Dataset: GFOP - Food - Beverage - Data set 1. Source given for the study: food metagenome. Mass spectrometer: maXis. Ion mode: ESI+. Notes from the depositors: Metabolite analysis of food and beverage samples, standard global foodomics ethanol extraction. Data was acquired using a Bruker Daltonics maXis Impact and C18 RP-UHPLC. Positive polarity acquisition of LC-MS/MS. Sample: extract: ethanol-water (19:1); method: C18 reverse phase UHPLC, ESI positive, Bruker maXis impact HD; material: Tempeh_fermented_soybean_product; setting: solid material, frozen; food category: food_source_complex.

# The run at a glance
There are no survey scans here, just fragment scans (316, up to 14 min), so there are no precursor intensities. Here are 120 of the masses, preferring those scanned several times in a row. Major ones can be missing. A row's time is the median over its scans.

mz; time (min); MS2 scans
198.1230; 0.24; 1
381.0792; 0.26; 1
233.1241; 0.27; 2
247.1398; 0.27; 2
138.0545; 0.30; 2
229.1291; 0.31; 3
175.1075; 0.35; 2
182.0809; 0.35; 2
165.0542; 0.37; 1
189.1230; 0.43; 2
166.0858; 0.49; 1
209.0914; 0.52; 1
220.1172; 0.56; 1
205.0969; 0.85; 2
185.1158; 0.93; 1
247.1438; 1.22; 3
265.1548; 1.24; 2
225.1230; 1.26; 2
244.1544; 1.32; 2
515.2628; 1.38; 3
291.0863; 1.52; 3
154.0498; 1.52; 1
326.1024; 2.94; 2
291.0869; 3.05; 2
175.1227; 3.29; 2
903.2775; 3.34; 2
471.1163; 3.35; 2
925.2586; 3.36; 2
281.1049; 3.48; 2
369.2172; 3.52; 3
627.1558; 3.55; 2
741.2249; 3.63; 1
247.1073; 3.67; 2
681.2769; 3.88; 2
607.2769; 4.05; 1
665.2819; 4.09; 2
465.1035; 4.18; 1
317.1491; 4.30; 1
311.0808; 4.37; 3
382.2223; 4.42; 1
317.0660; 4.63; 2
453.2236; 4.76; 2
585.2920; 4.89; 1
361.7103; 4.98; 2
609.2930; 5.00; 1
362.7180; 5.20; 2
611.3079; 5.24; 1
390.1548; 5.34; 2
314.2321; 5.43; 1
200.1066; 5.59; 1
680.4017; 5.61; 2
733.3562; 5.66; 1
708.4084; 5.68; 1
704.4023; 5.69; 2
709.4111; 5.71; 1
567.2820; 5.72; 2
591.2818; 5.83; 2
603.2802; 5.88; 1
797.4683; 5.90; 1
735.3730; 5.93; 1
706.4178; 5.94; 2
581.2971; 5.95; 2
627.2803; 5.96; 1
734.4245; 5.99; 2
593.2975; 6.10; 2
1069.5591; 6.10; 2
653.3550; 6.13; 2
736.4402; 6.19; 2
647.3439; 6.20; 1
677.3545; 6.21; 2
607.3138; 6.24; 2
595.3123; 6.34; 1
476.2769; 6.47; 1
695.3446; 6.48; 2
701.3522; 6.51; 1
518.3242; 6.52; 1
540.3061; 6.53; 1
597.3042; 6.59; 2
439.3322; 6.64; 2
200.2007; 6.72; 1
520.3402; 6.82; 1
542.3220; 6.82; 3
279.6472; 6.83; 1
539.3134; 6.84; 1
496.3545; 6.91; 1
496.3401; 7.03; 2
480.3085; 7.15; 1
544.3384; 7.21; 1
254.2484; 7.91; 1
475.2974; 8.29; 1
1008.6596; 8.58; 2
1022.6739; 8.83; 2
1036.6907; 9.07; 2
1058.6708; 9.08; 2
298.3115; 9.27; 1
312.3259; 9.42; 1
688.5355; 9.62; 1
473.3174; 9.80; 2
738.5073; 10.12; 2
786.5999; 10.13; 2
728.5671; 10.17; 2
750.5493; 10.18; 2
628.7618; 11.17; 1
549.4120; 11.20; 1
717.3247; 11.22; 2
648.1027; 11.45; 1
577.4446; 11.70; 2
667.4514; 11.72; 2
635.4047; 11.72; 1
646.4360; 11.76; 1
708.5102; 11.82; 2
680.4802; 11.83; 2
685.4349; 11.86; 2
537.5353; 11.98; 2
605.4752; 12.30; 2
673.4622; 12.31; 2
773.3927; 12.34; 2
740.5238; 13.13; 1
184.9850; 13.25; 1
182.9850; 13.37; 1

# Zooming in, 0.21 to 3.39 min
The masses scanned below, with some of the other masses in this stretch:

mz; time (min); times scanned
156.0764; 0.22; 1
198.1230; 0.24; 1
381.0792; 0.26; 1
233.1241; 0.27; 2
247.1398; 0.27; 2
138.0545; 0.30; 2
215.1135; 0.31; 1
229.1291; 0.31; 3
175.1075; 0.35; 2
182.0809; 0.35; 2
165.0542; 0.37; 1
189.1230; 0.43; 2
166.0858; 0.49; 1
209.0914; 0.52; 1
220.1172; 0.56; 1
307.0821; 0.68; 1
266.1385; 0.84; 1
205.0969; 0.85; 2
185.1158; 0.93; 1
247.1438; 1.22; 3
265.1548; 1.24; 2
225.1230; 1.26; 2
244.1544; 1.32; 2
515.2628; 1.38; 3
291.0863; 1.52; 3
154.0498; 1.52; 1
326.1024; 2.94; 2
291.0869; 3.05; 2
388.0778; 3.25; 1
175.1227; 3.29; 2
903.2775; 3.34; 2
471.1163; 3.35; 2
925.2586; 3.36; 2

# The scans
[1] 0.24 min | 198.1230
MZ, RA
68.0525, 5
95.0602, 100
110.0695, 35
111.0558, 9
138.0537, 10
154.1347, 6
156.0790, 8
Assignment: Composition C9H16N3O2+; not identified further.
Structure candidates for C9H15N3O2 [M+H]+, most likely first: Hercynine, C[N+](C)(C)C(Cc1cnc[nH]1)C(=O)[O-] (0.36); CC(CC(=O)O)NCCc1c[nH]cn1 (0.03); not listed (0.61)
Annotated peaks: 154.1347 C8H16N3+ loss of CO2; 138.0537 C7H8NO2+ loss of C2H8N2; 111.0558 C5H7N2O+ loss of C4H9NO; 95.0602 C5H7N2+ loss of C4H9NO2

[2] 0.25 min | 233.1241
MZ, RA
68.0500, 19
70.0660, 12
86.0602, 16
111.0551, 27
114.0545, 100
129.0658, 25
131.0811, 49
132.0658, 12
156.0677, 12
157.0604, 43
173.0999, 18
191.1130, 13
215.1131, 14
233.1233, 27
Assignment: Likely formula C8H16N4O4 ([M+H]+, ion C8H17N4O4+). Likely class: Carboxylic acids and derivatives.
Structure candidates for C8H16N4O4 [M+H]+, most likely first: CC(=O)NC(CC(O)CN=C(N)N)C(=O)O (0.36); not listed (0.64)
Annotated peaks: 233.1233 C8H17N4O4+ precursor; 215.1131 C8H15N4O3+ loss of H2O; 191.1130 C6H15N4O3+ loss of C2H2O; 157.0604 C6H9N2O3+ loss of C2H8N2O; 132.0658 C5H10NO3+ loss of C3H7N3O; 131.0811 C5H11N2O2+ loss of C3H6N2O2; 129.0658 C5H9N2O2+ loss of C3H8N2O2; 114.0545 C5H8NO2+ loss of C3H9N3O2; 111.0551 C5H7N2O+ loss of C3H10N2O3; 86.0602 C4H8NO+ loss of C4H9N3O3; 70.0660 C4H8N+ loss of C4H9N3O4; 68.0500 C4H6N+ loss of C4H11N3O4

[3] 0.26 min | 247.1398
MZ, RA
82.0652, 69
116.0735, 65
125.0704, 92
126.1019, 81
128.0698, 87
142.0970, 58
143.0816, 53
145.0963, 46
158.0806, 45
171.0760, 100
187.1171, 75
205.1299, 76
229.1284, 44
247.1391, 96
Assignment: Likely formula C9H18N4O4 ([M+H]+, ion C9H19N4O4+). Likely class: Carboxylic acids and derivatives.
Annotated peaks: 247.1391 C9H19N4O4+ precursor; 229.1284 C9H17N4O3+ loss of H2O; 205.1299 C7H17N4O3+ loss of C2H2O; 187.1171 C7H15N4O2+ loss of C2H4O2; 171.0760 C7H11N2O3+ loss of C2H8N2O; 158.0806 C7H12NO3+ loss of C2H7N3O; 145.0963 C6H13N2O2+ loss of C3H6N2O2; 143.0816 C6H11N2O2+ loss of C3H8N2O2; 142.0970 C6H12N3O+ loss of C3H7NO3; 128.0698 C6H10NO2+ loss of C3H9N3O2; 126.1019 C6H12N3+ loss of C3H7NO4; 125.0704 C6H9N2O+ loss of C3H10N2O3; 82.0652 C5H8N+ loss of C4H11N3O4

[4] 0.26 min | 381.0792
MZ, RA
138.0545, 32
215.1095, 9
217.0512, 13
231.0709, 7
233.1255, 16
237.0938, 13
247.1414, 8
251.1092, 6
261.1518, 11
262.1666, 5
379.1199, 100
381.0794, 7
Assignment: Composition C15H18NaO10+; not identified further. This scan alone may not settle the call. Much of the strong signal is not assigned to this ion.

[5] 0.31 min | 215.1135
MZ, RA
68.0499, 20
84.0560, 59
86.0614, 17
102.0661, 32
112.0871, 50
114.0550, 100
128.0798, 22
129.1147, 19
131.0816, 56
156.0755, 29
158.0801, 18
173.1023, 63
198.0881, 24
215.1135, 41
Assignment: Comes out with scan 2, and the two masses fit one molecule, C8H16N4O4, as [M+H]+ there and [M+H-H2O]+ here. The ion is then C8H15N4O3+.
Structure candidates for C8H14N4O3 [M+H]+, most likely first: CC(=O)NC(CC1CNC(=N)N1)C(=O)O (in silico) (0.13); CC(=O)N(C(=N)N)C1CNC(C(=O)O)C1 (in silico) (0.03); not listed (0.84)
Annotated peaks: 215.1135 C8H15N4O3+ precursor; 198.0881 C8H12N3O3+ loss of NH3; 173.1023 C6H13N4O2+ loss of C2H2O; 158.0801 C7H12NO3+ loss of CH3N3; 156.0755 C6H10N3O2+ loss of C2H5NO; 131.0816 C5H11N2O2+ loss of C3H4N2O; 114.0550 C5H8NO2+ loss of C3H7N3O; 112.0871 C5H10N3+ loss of C3H5NO3; 102.0661 C3H8N3O+ loss of C5H7NO2; 84.0560 C3H6N3+ loss of C5H9NO3; 68.0499 C4H6N+ loss of C4H9N3O3

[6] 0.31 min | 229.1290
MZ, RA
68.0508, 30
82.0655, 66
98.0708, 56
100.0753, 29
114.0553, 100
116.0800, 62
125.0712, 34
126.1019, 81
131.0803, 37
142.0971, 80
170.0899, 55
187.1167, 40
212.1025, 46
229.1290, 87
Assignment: Appears at about the same time as scan 3, and together they fit one molecule, C9H18N4O4, as [M+H]+ there and [M+H-H2O]+ here. So this ion is probably C9H17N4O3+.
Annotated peaks: 229.1290 C9H17N4O3+ precursor; 212.1025 C9H14N3O3+ loss of NH3; 142.0971 C6H12N3O+ loss of C3H5NO2; 131.0803 C5H11N2O2+ loss of C4H6N2O; 126.1019 C6H12N3+ loss of C3H5NO3; 125.0712 C6H9N2O+ loss of C3H8N2O2; 114.0553 C5H8NO2+ loss of C4H9N3O; 100.0753 C5H10NO+ loss of C4H7N3O2; 98.0708 C4H8N3+ loss of C5H9NO3; 82.0655 C5H8N+ loss of C4H9N3O3

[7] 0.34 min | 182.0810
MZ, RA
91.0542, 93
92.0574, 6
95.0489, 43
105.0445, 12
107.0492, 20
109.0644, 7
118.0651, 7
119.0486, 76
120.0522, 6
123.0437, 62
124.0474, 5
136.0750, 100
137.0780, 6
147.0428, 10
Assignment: [M+H]+ of Tyrosine (C9H11NO3); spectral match. Oc1ccc(CC(N)C(=O)O)cc1. Compound class: Organic acids and derivatives > Carboxylic acids and derivatives.
Annotated peaks: 147.0428 C9H7O2+ loss of H2O + NH3; 136.0750 C8H10NO+ tyrosine immonium; 123.0437 C7H7O2+ loss of C2H5NO; 119.0486 C8H7O+ loss of CH5NO2; 118.0651 C8H8N+ loss of CH2O2 + H2O; 109.0644 C7H9O+ loss of C2H3NO2; 107.0492 C7H7O+ hydroxybenzyl; 95.0489 C6H7O+ loss of C3H5NO2; 91.0542 C7H7+ benzyl/tropylium

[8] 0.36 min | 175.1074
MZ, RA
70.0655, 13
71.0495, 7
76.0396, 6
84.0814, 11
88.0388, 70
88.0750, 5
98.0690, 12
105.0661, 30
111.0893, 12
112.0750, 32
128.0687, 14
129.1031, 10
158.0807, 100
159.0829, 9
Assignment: Likely formula C7H14N2O3 ([M+H]+, ion C7H15N2O3+). Likely class: Carboxylic acids and derivatives.
Structure candidates for C7H14N2O3 [M+H]+, most likely first: 2-amino-3-(butanoylamino)propanoic acid, CCCC(=O)NCC(N)C(=O)O (0.21); CCCC(=O)NC(CN)C(=O)O (in silico) (0.07); not listed (0.72)
Annotated peaks: 158.0807 C7H12NO3+ loss of NH3; 129.1031 C6H13N2O+ loss of CH2O2; 112.0750 C6H10NO+ loss of CH5NO2; 105.0661 C3H9N2O2+ loss of C4H6O; 88.0750 C4H10NO+ loss of C3H5NO2; 88.0388 C3H6NO2+ loss of C4H9NO; 84.0814 C5H10N+ loss of C2H5NO3; 76.0396 C2H6NO2+ loss of C5H9NO; 71.0495 C4H7O+ loss of C3H8N2O2; 70.0655 C4H8N+ loss of C3H7NO3

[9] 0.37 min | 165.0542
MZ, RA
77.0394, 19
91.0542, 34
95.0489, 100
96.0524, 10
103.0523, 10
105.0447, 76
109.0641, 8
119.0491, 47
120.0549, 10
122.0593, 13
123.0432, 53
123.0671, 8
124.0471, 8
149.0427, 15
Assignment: Elutes with scan 7, and together they fit one molecule, C9H11NO3, as [M+H]+ there and [M+H-NH3]+ here. So this ion is probably C9H9O3+.
Annotated peaks: 123.0432 C7H7O2+ loss of C2H2O; 119.0491 C8H7O+ loss of CH2O2; 109.0641 C7H9O+ loss of C2O2; 95.0489 C6H7O+ loss of C3H2O2; 91.0542 C7H7+ loss of C2H2O3; 77.0394 C6H5+ loss of C3H4O3

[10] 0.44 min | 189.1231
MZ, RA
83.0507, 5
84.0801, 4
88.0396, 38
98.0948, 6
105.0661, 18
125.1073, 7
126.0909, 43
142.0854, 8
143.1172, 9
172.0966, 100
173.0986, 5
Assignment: Likely formula C8H16N2O3 ([M+H]+, ion C8H17N2O3+). Likely class: Carboxylic acids and derivatives.
Annotated peaks: 172.0966 C8H14NO3+ loss of NH3; 143.1172 C7H15N2O+ loss of CH2O2; 142.0854 C7H12NO2+ loss of CH5NO; 126.0909 C7H12NO+ loss of CH5NO2; 125.1073 C7H13N2+ loss of CH2O2 + H2O; 105.0661 C3H9N2O2+ loss of C5H8O; 98.0948 C6H12N+ loss of C2H5NO3; 88.0396 C3H6NO2+ loss of C5H11NO; 84.0801 C5H10N+ loss of C3H7NO3

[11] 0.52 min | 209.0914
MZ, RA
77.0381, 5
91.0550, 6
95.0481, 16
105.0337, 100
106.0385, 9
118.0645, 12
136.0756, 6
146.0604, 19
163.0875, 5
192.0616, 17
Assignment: Likely formula C10H12N2O3 ([M+H]+, ion C10H13N2O3+).
Structure candidates for C10H12N2O3 [M+H]+, most likely first: 3-amino-2-benzamidopropanoic acid, NCC(NC(=O)c1ccccc1)C(=O)O (0.22); 3-(Benzoylamino)-Alanine, NC(CNC(=O)c1ccccc1)C(=O)O (0.05); not listed (0.73)
Annotated peaks: 163.0875 C9H11N2O+ loss of CH2O2; 146.0604 C9H8NO+ loss of CH5NO2; 136.0756 C8H10NO+ loss of C2H3NO2; 118.0645 C8H8N+ loss of C2H5NO3; 105.0337 C7H5O+ loss of C3H8N2O2; 95.0481 C6H7O+ loss of C4H6N2O2; 91.0550 C7H7+ loss of C3H6N2O3; 77.0381 C6H5+ loss of C4H8N2O3

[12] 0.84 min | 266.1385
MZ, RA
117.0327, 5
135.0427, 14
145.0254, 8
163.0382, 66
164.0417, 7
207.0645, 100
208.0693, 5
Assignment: Tentative: Caffeoylcholine (C14H20NO4, [M]+), C[N+](C)(C)CCOC(=O)C=Cc1ccc(O)c(O)c1, or a close isomer.
Annotated peaks: 207.0645 C11H11O4+ loss of C3H9N; 163.0382 C9H7O3+ loss of C5H13NO; 135.0427 C8H7O2+ loss of C6H13NO2; 117.0327 C8H5O+ loss of C6H15NO3

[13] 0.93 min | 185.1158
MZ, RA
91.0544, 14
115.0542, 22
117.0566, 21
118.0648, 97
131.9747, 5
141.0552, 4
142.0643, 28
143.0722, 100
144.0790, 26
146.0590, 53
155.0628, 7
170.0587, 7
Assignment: Unassigned.

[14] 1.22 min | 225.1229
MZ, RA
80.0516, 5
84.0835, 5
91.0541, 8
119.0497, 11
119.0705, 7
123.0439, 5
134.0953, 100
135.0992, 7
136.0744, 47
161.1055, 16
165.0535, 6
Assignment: Tentative composition C11H17N2O3+.
Annotated peaks: 165.0535 C9H9O3+ loss of C2H8N2; 136.0744 C8H10NO+ loss of C3H7NO2; 134.0953 C9H12N+ loss of C2H5NO3; 123.0439 C7H7O2+ loss of C4H10N2O; 119.0705 C5H11O3+ loss of C6H6N2; 119.0497 C8H7O+ loss of C3H10N2O2; 91.0541 C7H7+ loss of C4H10N2O3

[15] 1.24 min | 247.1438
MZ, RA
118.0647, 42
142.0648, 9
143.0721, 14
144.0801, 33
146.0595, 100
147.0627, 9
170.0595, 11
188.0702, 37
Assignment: Composition C14H19N2O2+; not identified further. Likely class: Carboxylic acids and derivatives.
Annotated peaks: 188.0702 C11H10NO2+ loss of C3H9N; 170.0595 C11H8NO+; 146.0595 C9H8NO+ loss of C5H11NO; 144.0801 C10H10N+ loss of C4H9NO2; 142.0648 C10H8N+ loss of C4H11NO2; 118.0647 C8H8N+ loss of C6H11NO2

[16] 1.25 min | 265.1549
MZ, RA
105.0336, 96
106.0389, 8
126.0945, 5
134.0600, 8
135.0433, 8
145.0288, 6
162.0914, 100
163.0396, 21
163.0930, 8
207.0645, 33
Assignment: Tentative composition C14H21N2O3+.
Structure candidates for C14H20N2O3 [M+H]+, most likely first: CC(=O)N(CCO)CCN(C)C(=O)c1ccccc1 (0.10); not listed (0.90)
Annotated peaks: 163.0396 C9H7O3+ loss of C5H14N2; 162.0914 C10H12NO+ loss of C4H9NO2; 145.0288 C9H5O2+; 135.0433 C8H7O2+ loss of C6H14N2O; 134.0600 C8H8NO+ loss of C6H13NO2; 105.0336 C7H5O+ loss of C7H16N2O2

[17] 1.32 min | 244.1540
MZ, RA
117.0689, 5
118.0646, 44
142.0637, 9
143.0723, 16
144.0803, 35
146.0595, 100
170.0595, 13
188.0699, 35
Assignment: Composition C12H22NO4+; not identified further. Likely class: Fatty Acyls.
Annotated peaks: 146.0595 C9H8NO+; 144.0803 C10H10N+; 142.0637 C10H8N+; 118.0646 C8H8N+; 117.0689 C9H9+

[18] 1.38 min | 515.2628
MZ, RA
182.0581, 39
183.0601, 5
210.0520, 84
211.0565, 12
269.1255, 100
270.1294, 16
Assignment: Tentative composition C28H36N4NaO4+.

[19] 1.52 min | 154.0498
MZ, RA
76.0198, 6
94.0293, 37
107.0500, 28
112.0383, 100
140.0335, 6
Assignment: Likely formula C7H7NO3 ([M+H]+, ion C7H8NO3+). Likely class: Pyridines and derivatives.
Annotated peaks: 140.0335 C6H6NO3+ loss of CH2; 112.0383 C5H6NO2+ loss of C2H2O; 94.0293 C5H4NO+ loss of C2H4O2

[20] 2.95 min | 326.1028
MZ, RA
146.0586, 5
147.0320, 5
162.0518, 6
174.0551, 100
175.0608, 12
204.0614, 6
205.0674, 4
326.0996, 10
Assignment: Likely formula C18H15NO5 ([M+H]+, ion C18H16NO5+).
Annotated peaks: 326.0996 C18H16NO5+ precursor; 174.0551 C10H8NO2+ loss of C8H8O3; 146.0586 C9H8NO+ loss of C9H8O4

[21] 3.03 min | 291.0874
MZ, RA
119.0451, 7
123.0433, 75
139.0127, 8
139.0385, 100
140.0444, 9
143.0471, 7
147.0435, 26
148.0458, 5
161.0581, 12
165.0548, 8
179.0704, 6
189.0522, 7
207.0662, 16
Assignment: [M+H]+ of epicatechin (C15H14O6); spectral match. Oc1cc(O)c2c(c1)OC(c1ccc(O)c(O)c1)C(O)C2 Ambiguous: 3`,4,4`,5,7-Pentahydroxyflavan (Oc1cc(O)c2c(c1)OC(c1ccc(O)c(O)c1)CC2O) fits too. (Phenylpropanoids and polyketides > Flavonoids).
Annotated peaks: 207.0662 C11H11O4+ loss of C4H4O2; 179.0704 C10H11O3+ loss of C5H4O3; 165.0548 C9H9O3+ loss of C6H6O3; 161.0581 C10H9O2+ loss of C5H6O4; 147.0435 C9H7O2+ loss of C6H8O4; 139.0385 C7H7O3+ loss of C8H8O3; 123.0433 C7H7O2+ loss of C8H8O4

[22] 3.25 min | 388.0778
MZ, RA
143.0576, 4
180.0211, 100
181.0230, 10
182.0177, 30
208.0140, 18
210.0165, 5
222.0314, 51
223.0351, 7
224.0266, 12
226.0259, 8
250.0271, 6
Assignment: Likely formula C16H18ClNO8 ([M+H]+, ion C16H19ClNO8+).
Annotated peaks: 250.0271 C12H9ClNO3+ loss of C4H10O5; 226.0259 C10H9ClNO3+ loss of C6H10O5; 224.0266 C14H7ClN+; 222.0314 C11H9ClNO2+ loss of C5H10O6; 208.0140 C10H7ClNO2+ loss of C6H12O6; 180.0211 C9H7ClNO+

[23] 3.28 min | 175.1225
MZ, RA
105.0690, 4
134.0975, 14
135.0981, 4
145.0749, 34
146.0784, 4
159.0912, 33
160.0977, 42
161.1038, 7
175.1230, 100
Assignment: Composition C11H15N2+; not identified further.
Annotated peaks: 175.1230 C11H15N2+ precursor; 159.0912 C10H11N2+ loss of CH4; 145.0749 C9H9N2+ loss of C2H6; 134.0975 C9H12N+ loss of C2H3N; 105.0690 C8H9+ loss of C3H6N2

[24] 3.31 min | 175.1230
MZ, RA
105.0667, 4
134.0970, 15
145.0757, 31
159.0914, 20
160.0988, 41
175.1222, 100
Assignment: Composition C11H15N2+; not identified further.
Annotated peaks: 175.1222 C11H15N2+ precursor; 159.0914 C10H11N2+ loss of CH4; 145.0757 C9H9N2+ loss of C2H6; 134.0970 C9H12N+ loss of C2H3N

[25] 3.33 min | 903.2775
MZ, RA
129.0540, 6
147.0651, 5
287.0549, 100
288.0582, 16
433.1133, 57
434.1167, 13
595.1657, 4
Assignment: Likely formula C39H50O24 ([M+H]+, ion C39H51O24+). Likely class: Flavonoids.
Structure candidates for C39H50O24 [M+H]+, most likely first: CC1OC(Oc2c(-c3ccc(O)cc3)oc3cc(OC4OC(C)C(O)C(O)C4OC4OC(CO)C(O)C(O)C4OC4OC(CO)C(O)C(O)C4O)cc(O)c3c2=O)C(O)C(O)C1O (0.13); CC1OC(OCC2OC(OC3C(Oc4c(-c5ccc(O)cc5)oc5cc(OC6OC(C)C(O)C(O)C6O)cc(O)c5c4=O)OC(CO)C(O)C3O)C(O)C(O)C2O)C(O)C(O)C1O (0.08); CC1OC(OC2C(O)C(C)OC(Oc3cc(O)c4c(=O)c(OC5OC(COC6OC(CO)C(O)C(O)C6O)C(O)C(O)C5O)c(-c5ccc(O)cc5)oc4c3)C2O)C(O)C(O)C1O (0.07); CC1OC(Oc2cc(O)c3c(=O)c(OC4OC(C)C(OC5OC(CO)C(O)C(O)C5O)C(O)C4O)c(-c4ccc(O)cc4)oc3c2)C(O)C(O)C1OC1OC(CO)C(O)C(O)C1O (0.04); not listed (0.68)
Annotated peaks: 433.1133 C21H21O10+; 287.0549 C15H11O6+; 147.0651 C6H11O4+; 129.0540 C6H9O3+

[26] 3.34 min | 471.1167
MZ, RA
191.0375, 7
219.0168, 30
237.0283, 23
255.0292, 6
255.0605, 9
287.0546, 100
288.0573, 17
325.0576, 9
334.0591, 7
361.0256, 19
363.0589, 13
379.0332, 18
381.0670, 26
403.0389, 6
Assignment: Probably not a sample metabolite as such: iron adduct ion, FeC16H31O12+.

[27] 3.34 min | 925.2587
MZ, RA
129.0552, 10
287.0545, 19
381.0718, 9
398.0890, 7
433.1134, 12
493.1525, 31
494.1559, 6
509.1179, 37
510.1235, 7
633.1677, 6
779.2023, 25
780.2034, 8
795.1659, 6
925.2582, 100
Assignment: Elutes with scan 25, and the two masses fit one molecule, C39H50O24, as [M+H]+ there and [M+Na]+ here. The ion is then C39H50NaO24+.
Annotated peaks: 925.2582 C39H50NaO24+ precursor; 129.0552 C6H9O3+

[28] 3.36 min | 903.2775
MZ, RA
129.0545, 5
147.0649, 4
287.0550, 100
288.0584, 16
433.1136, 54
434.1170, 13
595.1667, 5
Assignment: Likely formula C39H50O24 ([M+H]+, ion C39H51O24+). Likely class: Flavonoids.
Structure candidates for C39H50O24 [M+H]+, most likely first: CC1OC(Oc2c(-c3ccc(O)cc3)oc3cc(OC4OC(C)C(O)C(O)C4OC4OC(CO)C(O)C(O)C4OC4OC(CO)C(O)C(O)C4O)cc(O)c3c2=O)C(O)C(O)C1O (0.14); CC1OC(OCC2OC(Oc3c(-c4ccc(O)cc4)oc4cc(OC5OC(C)C(O)C(O)C5O)cc(O)c4c3=O)C(OC3OC(CO)C(O)C(O)C3O)C(O)C2O)C(O)C(O)C1O (0.08); CC1OC(Oc2cc(O)c3c(=O)c(OC4OC(CO)C(O)C(O)C4OC4OC(C)C(O)C(OC5OC(CO)C(O)C(O)C5O)C4O)c(-c4ccc(O)cc4)oc3c2)C(O)C(O)C1O (in silico) (0.07); not listed (0.71)
Annotated peaks: 433.1136 C21H21O10+; 287.0550 C15H11O6+; 147.0649 C6H11O4+; 129.0545 C6H9O3+

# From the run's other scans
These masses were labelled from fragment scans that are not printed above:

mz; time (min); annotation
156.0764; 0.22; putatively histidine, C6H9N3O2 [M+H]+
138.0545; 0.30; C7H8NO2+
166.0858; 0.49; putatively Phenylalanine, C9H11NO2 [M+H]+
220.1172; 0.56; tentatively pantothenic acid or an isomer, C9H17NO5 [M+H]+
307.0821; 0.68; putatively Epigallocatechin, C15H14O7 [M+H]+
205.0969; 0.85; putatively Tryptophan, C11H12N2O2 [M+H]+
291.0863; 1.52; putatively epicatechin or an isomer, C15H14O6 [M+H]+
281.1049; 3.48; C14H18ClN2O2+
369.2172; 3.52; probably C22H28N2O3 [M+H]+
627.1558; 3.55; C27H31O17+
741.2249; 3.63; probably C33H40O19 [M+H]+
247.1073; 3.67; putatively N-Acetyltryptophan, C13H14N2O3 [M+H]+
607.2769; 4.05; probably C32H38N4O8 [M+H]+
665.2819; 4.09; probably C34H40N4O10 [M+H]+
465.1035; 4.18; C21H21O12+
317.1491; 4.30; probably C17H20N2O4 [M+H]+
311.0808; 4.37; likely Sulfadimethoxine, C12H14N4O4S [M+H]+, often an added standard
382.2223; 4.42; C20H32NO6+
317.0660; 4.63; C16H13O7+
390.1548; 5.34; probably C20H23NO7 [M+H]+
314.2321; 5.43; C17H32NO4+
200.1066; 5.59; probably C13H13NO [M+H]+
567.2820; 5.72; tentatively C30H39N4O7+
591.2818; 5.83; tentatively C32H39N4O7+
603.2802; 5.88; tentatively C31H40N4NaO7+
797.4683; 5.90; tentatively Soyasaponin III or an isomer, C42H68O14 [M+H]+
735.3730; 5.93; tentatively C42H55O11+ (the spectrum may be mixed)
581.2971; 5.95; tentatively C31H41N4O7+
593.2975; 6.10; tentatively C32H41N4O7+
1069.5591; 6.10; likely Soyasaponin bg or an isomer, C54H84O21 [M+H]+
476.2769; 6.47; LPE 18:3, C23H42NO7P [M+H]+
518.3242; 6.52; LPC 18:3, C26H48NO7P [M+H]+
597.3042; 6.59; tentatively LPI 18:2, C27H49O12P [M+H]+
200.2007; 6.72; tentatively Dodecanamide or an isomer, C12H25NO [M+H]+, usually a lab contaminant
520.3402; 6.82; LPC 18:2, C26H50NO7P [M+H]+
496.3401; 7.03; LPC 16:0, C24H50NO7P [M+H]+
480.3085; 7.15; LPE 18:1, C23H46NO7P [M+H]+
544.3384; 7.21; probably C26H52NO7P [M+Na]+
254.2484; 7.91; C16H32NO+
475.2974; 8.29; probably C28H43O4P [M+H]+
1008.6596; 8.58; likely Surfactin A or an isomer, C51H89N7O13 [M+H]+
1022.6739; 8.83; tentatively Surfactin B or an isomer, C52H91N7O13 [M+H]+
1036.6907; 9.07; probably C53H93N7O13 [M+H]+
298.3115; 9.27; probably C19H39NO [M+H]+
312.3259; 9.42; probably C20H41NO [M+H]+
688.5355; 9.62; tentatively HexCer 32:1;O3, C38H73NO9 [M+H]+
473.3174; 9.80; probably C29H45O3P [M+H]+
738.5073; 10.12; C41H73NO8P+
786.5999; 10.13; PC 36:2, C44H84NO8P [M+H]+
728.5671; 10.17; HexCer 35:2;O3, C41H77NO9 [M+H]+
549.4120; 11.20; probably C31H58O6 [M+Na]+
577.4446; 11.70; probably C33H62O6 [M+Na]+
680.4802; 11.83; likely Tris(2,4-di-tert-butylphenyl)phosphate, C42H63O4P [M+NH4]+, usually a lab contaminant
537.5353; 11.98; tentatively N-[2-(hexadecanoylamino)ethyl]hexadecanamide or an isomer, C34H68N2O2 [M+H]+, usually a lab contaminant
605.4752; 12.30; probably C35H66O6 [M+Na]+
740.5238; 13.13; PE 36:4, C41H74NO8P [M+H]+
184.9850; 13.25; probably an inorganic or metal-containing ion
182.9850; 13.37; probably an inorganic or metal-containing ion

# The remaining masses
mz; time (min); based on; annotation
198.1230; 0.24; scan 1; C9H16N3O2+
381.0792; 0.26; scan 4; probably C15H18NaO10+ (the spectrum may be mixed)
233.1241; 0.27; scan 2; probably C8H16N4O4 [M+H]+
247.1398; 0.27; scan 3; probably C9H18N4O4 [M+H]+
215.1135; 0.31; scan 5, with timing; probably [M+H-H2O]+ of the molecule that gives 233.1241 (C8H16N4O4)
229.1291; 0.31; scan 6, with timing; probably [M+H-H2O]+ of the molecule that gives 247.1398 (C9H18N4O4)
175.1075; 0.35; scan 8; probably C7H14N2O3 [M+H]+
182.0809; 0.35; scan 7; putatively Tyrosine, C9H11NO3 [M+H]+
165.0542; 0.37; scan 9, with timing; probably [M+H-NH3]+ of the molecule that gives 182.0809 (putatively Tyrosine)
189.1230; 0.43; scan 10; probably C8H16N2O3 [M+H]+
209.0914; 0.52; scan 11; probably C10H12N2O3 [M+H]+
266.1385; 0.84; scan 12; tentatively Caffeoylcholine or an isomer, C14H20NO4 [M]+
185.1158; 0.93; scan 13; unknown
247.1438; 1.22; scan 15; C14H19N2O2+
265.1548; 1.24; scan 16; tentatively C14H21N2O3+
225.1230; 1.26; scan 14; tentatively C11H17N2O3+
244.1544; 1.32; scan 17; C12H22NO4+
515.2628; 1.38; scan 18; tentatively C28H36N4NaO4+
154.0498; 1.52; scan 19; probably C7H7NO3 [M+H]+
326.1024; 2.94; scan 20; probably C18H15NO5 [M+H]+
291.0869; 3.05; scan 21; putatively epicatechin or an isomer, C15H14O6 [M+H]+
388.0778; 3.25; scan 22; probably C16H18ClNO8 [M+H]+
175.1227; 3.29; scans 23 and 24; C11H15N2+
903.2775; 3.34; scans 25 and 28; probably C39H50O24 [M+H]+
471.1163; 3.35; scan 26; probably an iron adduct ion
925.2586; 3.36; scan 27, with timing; probably [M+Na]+ of the molecule that gives 903.2775 (C39H50O24)
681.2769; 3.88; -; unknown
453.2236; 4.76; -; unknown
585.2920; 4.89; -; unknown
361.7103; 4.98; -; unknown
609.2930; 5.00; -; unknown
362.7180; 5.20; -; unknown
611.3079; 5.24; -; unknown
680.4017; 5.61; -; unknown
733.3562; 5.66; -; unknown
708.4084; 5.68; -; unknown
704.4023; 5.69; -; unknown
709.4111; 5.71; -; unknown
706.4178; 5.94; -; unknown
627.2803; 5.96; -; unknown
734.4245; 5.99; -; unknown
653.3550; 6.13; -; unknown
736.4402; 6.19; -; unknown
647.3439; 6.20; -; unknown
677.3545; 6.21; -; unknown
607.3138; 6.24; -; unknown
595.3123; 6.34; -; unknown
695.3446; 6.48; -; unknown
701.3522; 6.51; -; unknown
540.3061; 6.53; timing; probably [M+Na]+ of the molecule that gives 518.3242 (LPC 18:3)
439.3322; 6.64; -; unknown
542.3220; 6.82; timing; probably [M+Na]+ of the molecule that gives 520.3402 (LPC 18:2)
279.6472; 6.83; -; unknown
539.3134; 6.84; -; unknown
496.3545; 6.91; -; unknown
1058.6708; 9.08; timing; probably [M+Na]+ of the molecule that gives 1036.6907 (C53H93N7O13)
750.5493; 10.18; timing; probably [M+Na]+ of the molecule that gives 728.5671 (HexCer 35:2;O3)
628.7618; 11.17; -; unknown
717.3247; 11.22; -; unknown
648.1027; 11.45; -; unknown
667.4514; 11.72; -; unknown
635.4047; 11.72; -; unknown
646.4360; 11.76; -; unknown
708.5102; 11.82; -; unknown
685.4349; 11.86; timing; probably [M+Na]+ of the molecule that gives 680.4802 (likely Tris(2,4-di-tert-butylphenyl)phosphate), usually a lab contaminant
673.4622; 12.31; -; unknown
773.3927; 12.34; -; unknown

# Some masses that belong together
- At 0.27 min, 2 masses probably come from one molecule, C8H16N4O4: 233.1241 [M+H]+ and 215.1135 [M+H-H2O]+.
- At 0.27 min, 2 masses probably come from one molecule, C9H18N4O4: 247.1398 [M+H]+ and 229.1291 [M+H-H2O]+.
- At 0.35 min, 2 masses probably come from one molecule, putatively Tyrosine (C9H11NO3): 182.0809 [M+H]+ and 165.0542 [M+H-NH3]+.
- At 3.34 min, 2 masses probably come from one molecule, C39H50O24: 903.2775 [M+H]+ and 925.2586 [M+Na]+.
- At 6.52 min, 2 masses probably come from one molecule, LPC 18:3 (C26H48NO7P): 518.3242 [M+H]+ and 540.3061 [M+Na]+.
- At 6.82 min, 2 masses probably come from one molecule, LPC 18:2 (C26H50NO7P): 520.3402 [M+H]+ and 542.3220 [M+Na]+.
- At 9.07 min, 2 masses probably come from one molecule, C53H93N7O13: 1036.6907 [M+H]+ and 1058.6708 [M+Na]+.
- At 10.17 min, 2 masses probably come from one molecule, HexCer 35:2;O3 (C41H77NO9): 728.5671 [M+H]+ and 750.5493 [M+Na]+.
- At 11.83 min, 2 masses probably come from one molecule, likely Tris(2,4-di-tert-butylphenyl)phosphate (C42H63O4P), usually a lab contaminant: 680.4802 [M+NH4]+ and 685.4349 [M+Na]+.